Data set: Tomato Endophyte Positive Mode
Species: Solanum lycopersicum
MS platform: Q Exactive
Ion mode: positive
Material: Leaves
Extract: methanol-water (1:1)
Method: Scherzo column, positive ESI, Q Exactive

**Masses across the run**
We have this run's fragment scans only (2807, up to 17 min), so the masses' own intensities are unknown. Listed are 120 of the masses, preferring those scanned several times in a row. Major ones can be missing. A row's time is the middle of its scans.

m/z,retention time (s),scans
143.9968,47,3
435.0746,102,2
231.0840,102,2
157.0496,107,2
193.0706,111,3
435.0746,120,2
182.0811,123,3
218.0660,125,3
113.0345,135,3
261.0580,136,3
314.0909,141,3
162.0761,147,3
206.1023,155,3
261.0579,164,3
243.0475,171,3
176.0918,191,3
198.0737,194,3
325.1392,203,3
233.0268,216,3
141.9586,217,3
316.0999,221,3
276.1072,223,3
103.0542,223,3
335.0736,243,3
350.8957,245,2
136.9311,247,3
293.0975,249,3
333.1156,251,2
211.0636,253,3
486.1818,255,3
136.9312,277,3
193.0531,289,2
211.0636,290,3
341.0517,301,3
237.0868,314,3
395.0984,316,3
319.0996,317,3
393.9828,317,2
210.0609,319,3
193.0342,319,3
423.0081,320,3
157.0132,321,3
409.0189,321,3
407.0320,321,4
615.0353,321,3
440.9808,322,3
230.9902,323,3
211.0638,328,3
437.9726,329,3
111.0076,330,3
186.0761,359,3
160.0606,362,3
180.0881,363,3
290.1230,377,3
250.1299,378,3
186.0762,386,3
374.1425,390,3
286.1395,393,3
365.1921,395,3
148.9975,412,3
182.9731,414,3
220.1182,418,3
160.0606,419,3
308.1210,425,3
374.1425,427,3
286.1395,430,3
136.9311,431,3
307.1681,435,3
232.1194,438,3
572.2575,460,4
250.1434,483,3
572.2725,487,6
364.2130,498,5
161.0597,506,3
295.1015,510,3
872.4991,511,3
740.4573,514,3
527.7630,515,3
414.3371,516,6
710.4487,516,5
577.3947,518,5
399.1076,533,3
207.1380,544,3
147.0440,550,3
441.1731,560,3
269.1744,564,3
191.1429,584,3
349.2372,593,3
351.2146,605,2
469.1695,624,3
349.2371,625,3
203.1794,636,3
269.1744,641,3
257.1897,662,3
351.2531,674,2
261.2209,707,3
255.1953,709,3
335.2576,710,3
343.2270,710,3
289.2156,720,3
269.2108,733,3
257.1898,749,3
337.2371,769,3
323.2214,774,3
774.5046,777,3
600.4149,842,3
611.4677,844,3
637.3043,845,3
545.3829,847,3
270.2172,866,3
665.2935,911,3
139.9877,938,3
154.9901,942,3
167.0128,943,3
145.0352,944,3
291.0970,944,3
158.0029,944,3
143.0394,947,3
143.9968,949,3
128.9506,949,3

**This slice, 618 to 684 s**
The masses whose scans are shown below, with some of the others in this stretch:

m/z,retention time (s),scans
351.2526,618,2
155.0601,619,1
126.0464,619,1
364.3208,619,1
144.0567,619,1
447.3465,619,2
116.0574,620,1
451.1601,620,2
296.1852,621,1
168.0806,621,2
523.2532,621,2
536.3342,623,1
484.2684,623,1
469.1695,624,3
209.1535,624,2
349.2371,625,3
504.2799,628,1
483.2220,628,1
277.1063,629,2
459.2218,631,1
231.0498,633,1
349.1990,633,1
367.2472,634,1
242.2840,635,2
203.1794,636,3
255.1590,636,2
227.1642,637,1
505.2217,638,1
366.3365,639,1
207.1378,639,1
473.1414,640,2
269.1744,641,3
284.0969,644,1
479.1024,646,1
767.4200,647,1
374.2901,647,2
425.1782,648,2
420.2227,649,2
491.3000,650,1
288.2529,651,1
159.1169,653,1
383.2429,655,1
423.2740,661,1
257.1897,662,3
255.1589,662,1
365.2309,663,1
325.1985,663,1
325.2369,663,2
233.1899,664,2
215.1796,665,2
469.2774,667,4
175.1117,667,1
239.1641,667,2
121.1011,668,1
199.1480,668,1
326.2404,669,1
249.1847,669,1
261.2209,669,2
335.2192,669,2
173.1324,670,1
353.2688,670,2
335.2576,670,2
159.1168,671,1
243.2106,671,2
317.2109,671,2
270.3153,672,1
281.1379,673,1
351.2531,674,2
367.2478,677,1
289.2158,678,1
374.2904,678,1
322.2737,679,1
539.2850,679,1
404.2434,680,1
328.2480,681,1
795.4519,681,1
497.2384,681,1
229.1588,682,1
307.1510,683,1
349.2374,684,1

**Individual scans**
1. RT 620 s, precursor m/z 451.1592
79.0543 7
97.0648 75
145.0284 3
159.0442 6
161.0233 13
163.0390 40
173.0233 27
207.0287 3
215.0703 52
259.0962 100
Tentative composition C22H27O10+. Confidence 0.82.
Peak assignments:
259.0962 C15H15O4+
215.0703 C13H11O3+
163.0390 C9H7O3+
161.0233 C9H5O3+
159.0442 C10H7O2+
97.0648 C6H9O+
79.0543 C6H7+

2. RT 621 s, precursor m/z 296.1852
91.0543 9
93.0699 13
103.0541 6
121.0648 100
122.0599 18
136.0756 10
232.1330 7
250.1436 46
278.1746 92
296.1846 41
Tentative composition C16H26NO4+. This ion alone may not settle the call. Confidence 0.75.
Peak assignments:
296.1846 C16H26NO4+ (precursor)
278.1746 C16H24NO3+ loss of H2O
250.1436 C14H20NO3+ loss of C2H6O
232.1330 C14H18NO2+
136.0756 C8H10NO+
122.0599 C7H8NO+
121.0648 C8H9O+
103.0541 C8H7+
93.0699 C7H9+
91.0543 C7H7+

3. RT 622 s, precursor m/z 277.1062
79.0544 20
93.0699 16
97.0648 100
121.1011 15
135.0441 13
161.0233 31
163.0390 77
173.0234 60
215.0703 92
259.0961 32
Composition C15H17O5+; not identified further. Confidence 0.96.
Peak assignments:
259.0961 C15H15O4+ loss of H2O
215.0703 C13H11O3+ loss of C2H6O2
163.0390 C9H7O3+
161.0233 C9H5O3+
135.0441 C8H7O2+
121.1011 C9H13+
97.0648 C6H9O+
93.0699 C7H9+
79.0544 C6H7+

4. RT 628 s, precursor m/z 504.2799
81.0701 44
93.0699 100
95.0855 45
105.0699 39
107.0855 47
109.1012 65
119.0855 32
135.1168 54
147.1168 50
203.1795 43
C24H42NO10+; most likely C24H38O10 as [M+NH4]+. No structure assigned. Confidence 0.96.
Peak assignments:
203.1795 C15H23+
147.1168 C11H15+
135.1168 C10H15+
119.0855 C9H11+
109.1012 C8H13+
107.0855 C8H11+
105.0699 C8H9+
95.0855 C7H11+
93.0699 C7H9+
81.0701 C6H9+

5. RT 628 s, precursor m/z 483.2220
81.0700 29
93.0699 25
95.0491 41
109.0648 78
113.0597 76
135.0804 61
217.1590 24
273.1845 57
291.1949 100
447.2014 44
Composition C24H35O10+; not identified further. Confidence 0.98.
Peak assignments:
447.2014 C24H31O8+ loss of 2 H2O
291.1949 C18H27O3+
273.1845 C18H25O2+
217.1590 C15H21O+
135.0804 C9H11O+
113.0597 C6H9O2+
109.0648 C7H9O+
95.0491 C6H7O+
93.0699 C7H9+
81.0700 C6H9+

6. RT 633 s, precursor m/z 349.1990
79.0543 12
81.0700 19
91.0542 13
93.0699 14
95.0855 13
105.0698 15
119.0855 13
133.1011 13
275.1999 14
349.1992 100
C20H29O5+; most likely C20H28O5 as [M+H]+. No structure assigned. Confidence 0.78.
Peak assignments:
349.1992 C20H29O5+ (precursor)
275.1999 C18H27O2+ loss of C2H2O3
133.1011 C10H13+
119.0855 C9H11+
105.0698 C8H9+
95.0855 C7H11+
93.0699 C7H9+
91.0542 C7H7+
81.0700 C6H9+
79.0543 C6H7+

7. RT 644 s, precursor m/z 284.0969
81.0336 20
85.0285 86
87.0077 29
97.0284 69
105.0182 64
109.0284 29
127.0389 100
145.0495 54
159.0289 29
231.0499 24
C9H18NO9+; most likely C9H14O9 as [M+NH4]+. No structure assigned. Confidence 0.97.
Peak assignments:
231.0499 C9H11O7+ loss of 2 H2O + NH3
159.0289 C6H7O5+
145.0495 C6H9O4+
127.0389 C6H7O3+
109.0284 C6H5O2+
105.0182 C3H5O4+
97.0284 C5H5O2+
87.0077 C3H3O3+
85.0285 C4H5O2+
81.0336 C5H5O+
Structure candidates for C9H14O9 [M+NH4]+, most likely first:
0.38 O=C(O)CC(=O)OCC1OC(O)C(O)C(O)C1O
0.62 not listed

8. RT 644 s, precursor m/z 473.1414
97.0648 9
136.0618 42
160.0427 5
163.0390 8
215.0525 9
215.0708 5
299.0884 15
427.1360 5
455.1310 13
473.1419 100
C22H26NaO10+; most likely C22H26O10 as [M+Na]+. No structure assigned. Confidence 0.96. Likely class: Organooxygen compounds.
Peak assignments:
473.1419 C22H26NaO10+ (precursor)
455.1310 C22H24NaO9+ loss of H2O
427.1360 C21H24NaO8+ loss of CH2O2
299.0884 C15H16NaO5+
215.0708 C13H11O3+
215.0525 C7H12NaO6+
163.0390 C9H7O3+
97.0648 C6H9O+

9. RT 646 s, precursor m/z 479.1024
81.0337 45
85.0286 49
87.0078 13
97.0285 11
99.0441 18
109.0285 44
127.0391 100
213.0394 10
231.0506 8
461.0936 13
Tentative composition C18H23O15+. Confidence 0.77.
Peak assignments:
461.0936 C18H21O14+ loss of H2O
231.0506 C9H11O7+
213.0394 C9H9O6+
127.0391 C6H7O3+
109.0285 C6H5O2+
99.0441 C5H7O2+
97.0285 C5H5O2+
87.0078 C3H3O3+
85.0286 C4H5O2+
81.0337 C5H5O+

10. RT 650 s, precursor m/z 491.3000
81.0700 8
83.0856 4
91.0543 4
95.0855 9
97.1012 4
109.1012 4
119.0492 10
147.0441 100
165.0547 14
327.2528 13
Composition C28H43O7+; not identified further. Confidence 0.98.
Peak assignments:
327.2528 C19H35O4+
165.0547 C9H9O3+
147.0441 C9H7O2+
119.0492 C8H7O+
109.1012 C8H13+
95.0855 C7H11+
91.0543 C7H7+
83.0856 C6H11+
81.0700 C6H9+

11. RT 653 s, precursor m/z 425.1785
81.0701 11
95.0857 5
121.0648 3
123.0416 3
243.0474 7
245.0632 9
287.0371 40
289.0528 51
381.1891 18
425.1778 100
C19H30NaO9+; most likely C19H30O9 as [M+Na]+. No structure assigned. Confidence 0.93.
Peak assignments:
425.1778 C19H30NaO9+ (precursor)
381.1891 C18H30NaO7+ loss of CO2
289.0528 C9H14NaO9+
287.0371 C9H12NaO9+
245.0632 C8H14NaO7+
243.0474 C8H12NaO7+
123.0416 C5H8NaO2+
121.0648 C8H9O+
95.0857 C7H11+
81.0701 C6H9+
Structure candidates for C19H30O9 [M+Na]+, most likely first:
0.49 C=CC(C)(CCC=C(C)C)OC1OC(COC(=O)CC(=O)O)C(O)C(O)C1O
0.18 CC(C)=CCCC(C)=CCOC1OC(COC(=O)CC(=O)O)C(O)C(O)C1O
0.33 not listed

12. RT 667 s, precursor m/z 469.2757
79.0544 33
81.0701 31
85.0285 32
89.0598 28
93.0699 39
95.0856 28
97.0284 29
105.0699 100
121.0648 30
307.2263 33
Ranked ion formulas (unconfirmed): C20H41N2O10+, score 0.71. The first would be C20H37NO10 as [M+NH4]+. If C20H41N2O10+: assigned ions: 307.2263 C19H31O3+, 121.0648 C8H9O+, 105.0699 C8H9+, 97.0284 C5H5O2+, 95.0856 C7H11+, 93.0699 C7H9+, 89.0598 C4H9O2+, 85.0285 C4H5O2+, 81.0701 C6H9+, 79.0544 C6H7+. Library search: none.

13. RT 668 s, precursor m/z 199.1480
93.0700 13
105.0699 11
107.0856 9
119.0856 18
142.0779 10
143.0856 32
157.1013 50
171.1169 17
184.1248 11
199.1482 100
Composition C15H19+; not identified further. Confidence 1.00.
Peak assignments:
199.1482 C15H19+ (precursor)
184.1248 C14H16+•
171.1169 C13H15+ loss of C2H4
157.1013 C12H13+ loss of C3H6
143.0856 C11H11+ loss of C4H8
142.0779 C11H10+•
119.0856 C9H11+ loss of C6H8
107.0856 C8H11+ loss of C7H8
105.0699 C8H9+ loss of C7H10
93.0700 C7H9+

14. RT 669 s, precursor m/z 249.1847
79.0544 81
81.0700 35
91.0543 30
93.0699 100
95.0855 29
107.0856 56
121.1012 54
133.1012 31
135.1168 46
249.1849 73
Composition C16H25O2+; not identified further. Confidence 1.00.
Peak assignments:
249.1849 C16H25O2+ (precursor)
135.1168 C10H15+
133.1012 C10H13+
121.1012 C9H13+
107.0856 C8H11+
95.0855 C7H11+
93.0699 C7H9+
91.0543 C7H7+
81.0700 C6H9+
79.0544 C6H7+

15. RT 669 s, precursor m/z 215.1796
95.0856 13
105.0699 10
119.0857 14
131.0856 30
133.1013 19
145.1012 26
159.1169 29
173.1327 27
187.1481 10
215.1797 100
Composition C16H23+; not identified further. Confidence 1.00.
Peak assignments:
215.1797 C16H23+ (precursor)
187.1481 C14H19+ loss of C2H4
173.1327 C13H17+ loss of C3H6
159.1169 C12H15+ loss of C4H8
145.1012 C11H13+ loss of C5H10
133.1013 C10H13+ loss of C6H10
131.0856 C10H11+ loss of C6H12
119.0857 C9H11+ loss of C7H12
105.0699 C8H9+
95.0856 C7H11+

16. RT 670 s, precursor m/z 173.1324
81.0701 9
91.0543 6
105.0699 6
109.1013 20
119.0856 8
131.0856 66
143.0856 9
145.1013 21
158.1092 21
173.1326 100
Composition C13H17+; not identified further. Confidence 0.99.
Peak assignments:
173.1326 C13H17+ (precursor)
158.1092 C12H14+•
145.1013 C11H13+ loss of C2H4
143.0856 C11H11+ loss of C2H6
131.0856 C10H11+ loss of C3H6
119.0856 C9H11+ loss of C4H6
109.1013 C8H13+ loss of C5H4
105.0699 C8H9+ loss of C5H8
91.0543 C7H7+ loss of C6H10
81.0701 C6H9+ loss of C7H8

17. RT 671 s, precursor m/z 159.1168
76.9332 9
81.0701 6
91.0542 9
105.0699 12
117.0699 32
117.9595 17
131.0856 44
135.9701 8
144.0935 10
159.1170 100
Composition C12H15+; not identified further. Confidence 1.00.
Peak assignments:
159.1170 C12H15+ (precursor)
144.0935 C11H12+•
131.0856 C10H11+ loss of C2H4
117.0699 C9H9+ loss of C3H6
105.0699 C8H9+ loss of C4H6
91.0542 C7H7+ loss of C5H8
81.0701 C6H9+ loss of C6H6

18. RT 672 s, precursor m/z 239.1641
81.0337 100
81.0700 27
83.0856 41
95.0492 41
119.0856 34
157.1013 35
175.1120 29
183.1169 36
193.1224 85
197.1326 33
Composition C14H23O3+; not identified further. Confidence 1.00.
Peak assignments:
193.1224 C12H17O2+ loss of C2H6O
175.1120 C12H15O+
157.1013 C12H13+
119.0856 C9H11+
95.0492 C6H7O+
83.0856 C6H11+
81.0700 C6H9+
81.0337 C5H5O+

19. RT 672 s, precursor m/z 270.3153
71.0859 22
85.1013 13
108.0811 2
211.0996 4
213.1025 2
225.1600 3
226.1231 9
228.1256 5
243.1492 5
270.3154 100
Composition C18H40N+; not identified further. Confidence 0.99. Likely class: Organonitrogen compounds.
Peak assignments:
270.3154 C18H40N+ (precursor)
85.1013 C6H13+
71.0859 C5H11+

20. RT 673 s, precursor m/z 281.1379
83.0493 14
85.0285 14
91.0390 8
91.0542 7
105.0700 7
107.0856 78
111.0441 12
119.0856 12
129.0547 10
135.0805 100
Composition C15H21O5+; not identified further. Confidence 0.99.
Peak assignments:
135.0805 C9H11O+
129.0547 C6H9O3+
119.0856 C9H11+
111.0441 C6H7O2+
107.0856 C8H11+
105.0700 C8H9+
91.0542 C7H7+
91.0390 C3H7O3+
85.0285 C4H5O2+
83.0493 C5H7O+
Structure candidates for C15H22O6 [M+H-H2O]+, most likely first:
0.09 Cc1ccc(C2OC(CO)C(O)C(C(O)CO)O2)cc1C
0.05 Cc1ccc(C2OCC(O)C(C(O)C(O)CO)O2)c(C)c1
0.86 not listed

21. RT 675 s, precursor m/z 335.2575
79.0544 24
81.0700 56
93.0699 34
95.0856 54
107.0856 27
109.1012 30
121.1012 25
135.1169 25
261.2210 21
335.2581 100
Composition C21H35O3+; not identified further. Confidence 1.00.
Peak assignments:
335.2581 C21H35O3+ (precursor)
261.2210 C18H29O+ loss of C3H6O2
135.1169 C10H15+
121.1012 C9H13+
109.1012 C8H13+
107.0856 C8H11+
95.0856 C7H11+
93.0699 C7H9+
81.0700 C6H9+
79.0544 C6H7+

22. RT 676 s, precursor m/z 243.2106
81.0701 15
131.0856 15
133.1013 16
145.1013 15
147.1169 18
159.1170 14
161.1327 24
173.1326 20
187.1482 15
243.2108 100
Composition C18H27+; not identified further. Confidence 1.00.
Peak assignments:
243.2108 C18H27+ (precursor)
187.1482 C14H19+ loss of C4H8
173.1326 C13H17+ loss of C5H10
161.1327 C12H17+ loss of C6H10
159.1170 C12H15+ loss of C6H12
147.1169 C11H15+ loss of C7H12
145.1013 C11H13+ loss of C7H14
133.1013 C10H13+
131.0856 C10H11+
81.0701 C6H9+

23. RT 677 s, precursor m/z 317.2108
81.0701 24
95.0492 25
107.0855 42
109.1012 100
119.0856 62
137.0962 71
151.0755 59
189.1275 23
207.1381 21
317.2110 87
C20H29O3+; most likely C20H28O3 as [M+H]+. No structure assigned. Confidence 0.80.
Peak assignments:
317.2110 C20H29O3+ (precursor)
207.1381 C13H19O2+
189.1275 C13H17O+
151.0755 C9H11O2+
137.0962 C9H13O+
119.0856 C9H11+
109.1012 C8H13+
107.0855 C8H11+
95.0492 C6H7O+
81.0701 C6H9+
Structure candidates for C20H28O3 [M+H]+, most likely first:
0.18 hydroxyretinoate, CC(C=CC1=C(C)C(O)CCC1(C)C)=CC=CC(C)=CC(=O)O
0.07 CC(C=CC1=C(C)C(=O)C(O)CC1(C)C)=CC=CC(C)=CCO
0.05 CC(C=CC=C(C)C=CC(=O)C1(C)CC(O)CC1(C)C)=CC=O
0.03 CC(C=CC=C(C)C=CC12OC1(C)CC(O)CC2(C)C)=CC=O (in silico)
0.67 not listed

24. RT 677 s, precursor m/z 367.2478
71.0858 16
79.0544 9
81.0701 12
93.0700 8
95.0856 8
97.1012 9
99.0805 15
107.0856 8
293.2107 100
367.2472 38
Tentative composition C21H35O5+. Confidence 0.85.
Peak assignments:
367.2472 C21H35O5+ (precursor)
293.2107 C18H29O3+ loss of C3H6O2
107.0856 C8H11+
99.0805 C6H11O+
97.1012 C7H13+
95.0856 C7H11+
93.0700 C7H9+
81.0701 C6H9+
79.0544 C6H7+
71.0858 C5H11+

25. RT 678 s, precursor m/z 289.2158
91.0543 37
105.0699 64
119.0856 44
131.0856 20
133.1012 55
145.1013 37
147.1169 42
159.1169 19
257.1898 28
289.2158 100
Composition C19H29O2+; not identified further. Confidence 1.00.
Peak assignments:
289.2158 C19H29O2+ (precursor)
257.1898 C18H25O+ loss of CH4O
159.1169 C12H15+
147.1169 C11H15+
145.1013 C11H13+
133.1012 C10H13+
131.0856 C10H11+
119.0856 C9H11+
105.0699 C8H9+
91.0543 C7H7+

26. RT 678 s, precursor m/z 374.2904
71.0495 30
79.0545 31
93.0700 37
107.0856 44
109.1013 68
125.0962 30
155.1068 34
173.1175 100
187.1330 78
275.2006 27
C20H40NO5+; most likely C20H36O5 as [M+NH4]+. No structure assigned. Confidence 0.96.
Peak assignments:
275.2006 C18H27O2+
187.1330 C10H19O3+
173.1175 C9H17O3+
155.1068 C9H15O2+
125.0962 C8H13O+
109.1013 C8H13+
107.0856 C8H11+
93.0700 C7H9+
79.0545 C6H7+
71.0495 C4H7O+

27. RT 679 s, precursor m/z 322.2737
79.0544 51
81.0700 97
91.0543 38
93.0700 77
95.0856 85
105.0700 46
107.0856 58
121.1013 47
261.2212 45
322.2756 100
Composition C20H36NO2+; not identified further. Confidence 1.00.
Peak assignments:
322.2756 C20H36NO2+ (precursor)
261.2212 C18H29O+ loss of C2H7NO
121.1013 C9H13+
107.0856 C8H11+
105.0700 C8H9+
95.0856 C7H11+
93.0700 C7H9+
91.0543 C7H7+
81.0700 C6H9+
79.0544 C6H7+

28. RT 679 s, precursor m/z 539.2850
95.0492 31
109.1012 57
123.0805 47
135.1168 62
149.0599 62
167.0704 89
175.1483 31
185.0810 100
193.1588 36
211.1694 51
Ranked ion formulas (unconfirmed): C28H43O10+, score 0.88. If C28H43O10+: assigned product ions: 211.1694 C13H23O2+, 193.1588 C13H21O+, 185.0810 C9H13O4+, 175.1483 C13H19+, 167.0704 C9H11O3+, 149.0599 C9H9O2+, 135.1168 C10H15+, 123.0805 C8H11O+, 109.1012 C8H13+, 95.0492 C6H7O+. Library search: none.

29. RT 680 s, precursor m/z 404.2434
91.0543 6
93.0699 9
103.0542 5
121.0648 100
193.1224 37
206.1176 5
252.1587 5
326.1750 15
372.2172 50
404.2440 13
C23H34NO5+; most likely C23H33NO5 as [M+H]+. No structure assigned. Confidence 0.94.
Peak assignments:
404.2440 C23H34NO5+ (precursor)
372.2172 C22H30NO4+ loss of CH4O
326.1750 C20H24NO3+
252.1587 C14H22NO3+
206.1176 C12H16NO2+
193.1224 C12H17O2+
121.0648 C8H9O+
103.0542 C8H7+
93.0699 C7H9+
91.0543 C7H7+

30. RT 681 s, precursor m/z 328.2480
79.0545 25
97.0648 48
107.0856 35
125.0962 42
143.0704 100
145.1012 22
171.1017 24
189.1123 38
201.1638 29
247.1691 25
Composition C18H34NO4+; not identified further. Confidence 0.98.
Peak assignments:
247.1691 C16H23O2+
201.1638 C15H21+
189.1123 C9H17O4+
171.1017 C9H15O3+
145.1012 C11H13+
143.0704 C7H11O3+
125.0962 C8H13O+
107.0856 C8H11+
97.0648 C6H9O+
79.0545 C6H7+

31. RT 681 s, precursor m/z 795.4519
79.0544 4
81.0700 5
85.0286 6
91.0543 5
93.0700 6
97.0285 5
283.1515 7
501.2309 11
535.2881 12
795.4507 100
Low-mass fragments fit 97.0285 C5H5O2+, 93.0700 C7H9+, 91.0543 C7H7+, 85.0286 C4H5O2+, 81.0700 C6H9+, 79.0544 C6H7+. No formula scored well. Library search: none.

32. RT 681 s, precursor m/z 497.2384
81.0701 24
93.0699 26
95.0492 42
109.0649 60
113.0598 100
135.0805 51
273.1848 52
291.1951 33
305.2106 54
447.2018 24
Composition C25H37O10+; not identified further. Confidence 0.99.
Peak assignments:
447.2018 C24H31O8+
305.2106 C19H29O3+
291.1951 C18H27O3+
273.1848 C18H25O2+
135.0805 C9H11O+
113.0598 C6H9O2+
109.0649 C7H9O+
95.0492 C6H7O+
93.0699 C7H9+
81.0701 C6H9+

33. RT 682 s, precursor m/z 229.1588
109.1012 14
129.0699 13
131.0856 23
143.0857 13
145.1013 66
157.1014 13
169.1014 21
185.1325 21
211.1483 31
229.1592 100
Composition C16H21O+; not identified further. Confidence 1.00.
Peak assignments:
229.1592 C16H21O+ (precursor)
211.1483 C16H19+ loss of H2O
185.1325 C14H17+ loss of C2H4O
169.1014 C13H13+ loss of C3H8O
157.1014 C12H13+ loss of C4H8O
145.1013 C11H13+ loss of C5H8O
143.0857 C11H11+ loss of C5H10O
131.0856 C10H11+ loss of C6H10O
129.0699 C10H9+
109.1012 C8H13+

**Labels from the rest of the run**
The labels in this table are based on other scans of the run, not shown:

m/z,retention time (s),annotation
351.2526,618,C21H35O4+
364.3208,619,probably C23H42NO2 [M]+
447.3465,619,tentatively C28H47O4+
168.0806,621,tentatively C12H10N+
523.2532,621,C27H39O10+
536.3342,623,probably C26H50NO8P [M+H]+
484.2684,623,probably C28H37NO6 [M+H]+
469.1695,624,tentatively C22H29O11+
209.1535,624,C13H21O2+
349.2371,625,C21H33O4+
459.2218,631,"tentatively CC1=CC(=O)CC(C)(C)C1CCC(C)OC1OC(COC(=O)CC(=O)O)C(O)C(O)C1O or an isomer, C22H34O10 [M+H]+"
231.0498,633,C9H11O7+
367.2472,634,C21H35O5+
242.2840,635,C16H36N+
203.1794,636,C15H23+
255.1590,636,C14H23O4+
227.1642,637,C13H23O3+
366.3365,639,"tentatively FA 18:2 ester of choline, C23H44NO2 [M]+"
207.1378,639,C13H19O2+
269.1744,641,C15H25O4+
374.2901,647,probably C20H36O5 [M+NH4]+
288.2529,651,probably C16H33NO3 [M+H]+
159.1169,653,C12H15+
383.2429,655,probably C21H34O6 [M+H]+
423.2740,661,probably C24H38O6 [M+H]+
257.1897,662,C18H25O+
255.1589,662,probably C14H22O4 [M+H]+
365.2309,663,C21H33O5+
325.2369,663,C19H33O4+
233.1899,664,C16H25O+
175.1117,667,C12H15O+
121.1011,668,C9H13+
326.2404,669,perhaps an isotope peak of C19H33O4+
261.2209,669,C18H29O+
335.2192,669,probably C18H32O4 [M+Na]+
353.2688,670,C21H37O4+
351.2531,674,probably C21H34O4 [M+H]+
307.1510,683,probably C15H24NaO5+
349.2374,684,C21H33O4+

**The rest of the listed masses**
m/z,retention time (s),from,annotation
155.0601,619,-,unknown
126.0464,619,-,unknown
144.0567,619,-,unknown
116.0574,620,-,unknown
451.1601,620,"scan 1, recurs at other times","tentatively C22H27O10+ (perhaps background, or a peak's tail)"
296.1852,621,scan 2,tentatively C16H26NO4+
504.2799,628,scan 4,probably C24H38O10 [M+NH4]+
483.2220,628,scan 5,C24H35O10+
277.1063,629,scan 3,C15H17O5+
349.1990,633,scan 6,probably C20H28O5 [M+H]+
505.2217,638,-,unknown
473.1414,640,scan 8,probably C22H26O10 [M+Na]+
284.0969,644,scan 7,probably C9H14O9 [M+NH4]+
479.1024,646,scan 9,tentatively C18H23O15+
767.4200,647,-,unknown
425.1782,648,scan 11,probably C19H30O9 [M+Na]+
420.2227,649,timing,probably [M+NH4]+ of the molecule that gives 425.1782 (C19H30O9)
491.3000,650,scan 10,C28H43O7+
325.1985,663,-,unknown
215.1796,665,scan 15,C16H23+
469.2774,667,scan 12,unknown
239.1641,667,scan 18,C14H23O3+
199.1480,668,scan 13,C15H19+
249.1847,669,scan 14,C16H25O2+
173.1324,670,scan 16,C13H17+
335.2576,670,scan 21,C21H35O3+
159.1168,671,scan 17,C12H15+
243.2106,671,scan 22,C18H27+
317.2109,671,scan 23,probably C20H28O3 [M+H]+
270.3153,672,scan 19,C18H40N+
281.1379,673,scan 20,C15H21O5+
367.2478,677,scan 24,tentatively C21H35O5+
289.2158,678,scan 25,C19H29O2+
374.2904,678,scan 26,probably C20H36O5 [M+NH4]+
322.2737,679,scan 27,C20H36NO2+
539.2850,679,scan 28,unknown
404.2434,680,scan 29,probably C23H33NO5 [M+H]+
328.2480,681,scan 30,C18H34NO4+
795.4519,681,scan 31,unknown
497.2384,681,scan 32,C25H37O10+
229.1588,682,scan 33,C16H21O+

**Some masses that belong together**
- At 648 s, 2 masses probably come from one molecule, C19H30O9: 425.1782 [M+Na]+ and 420.2227 [M+NH4]+.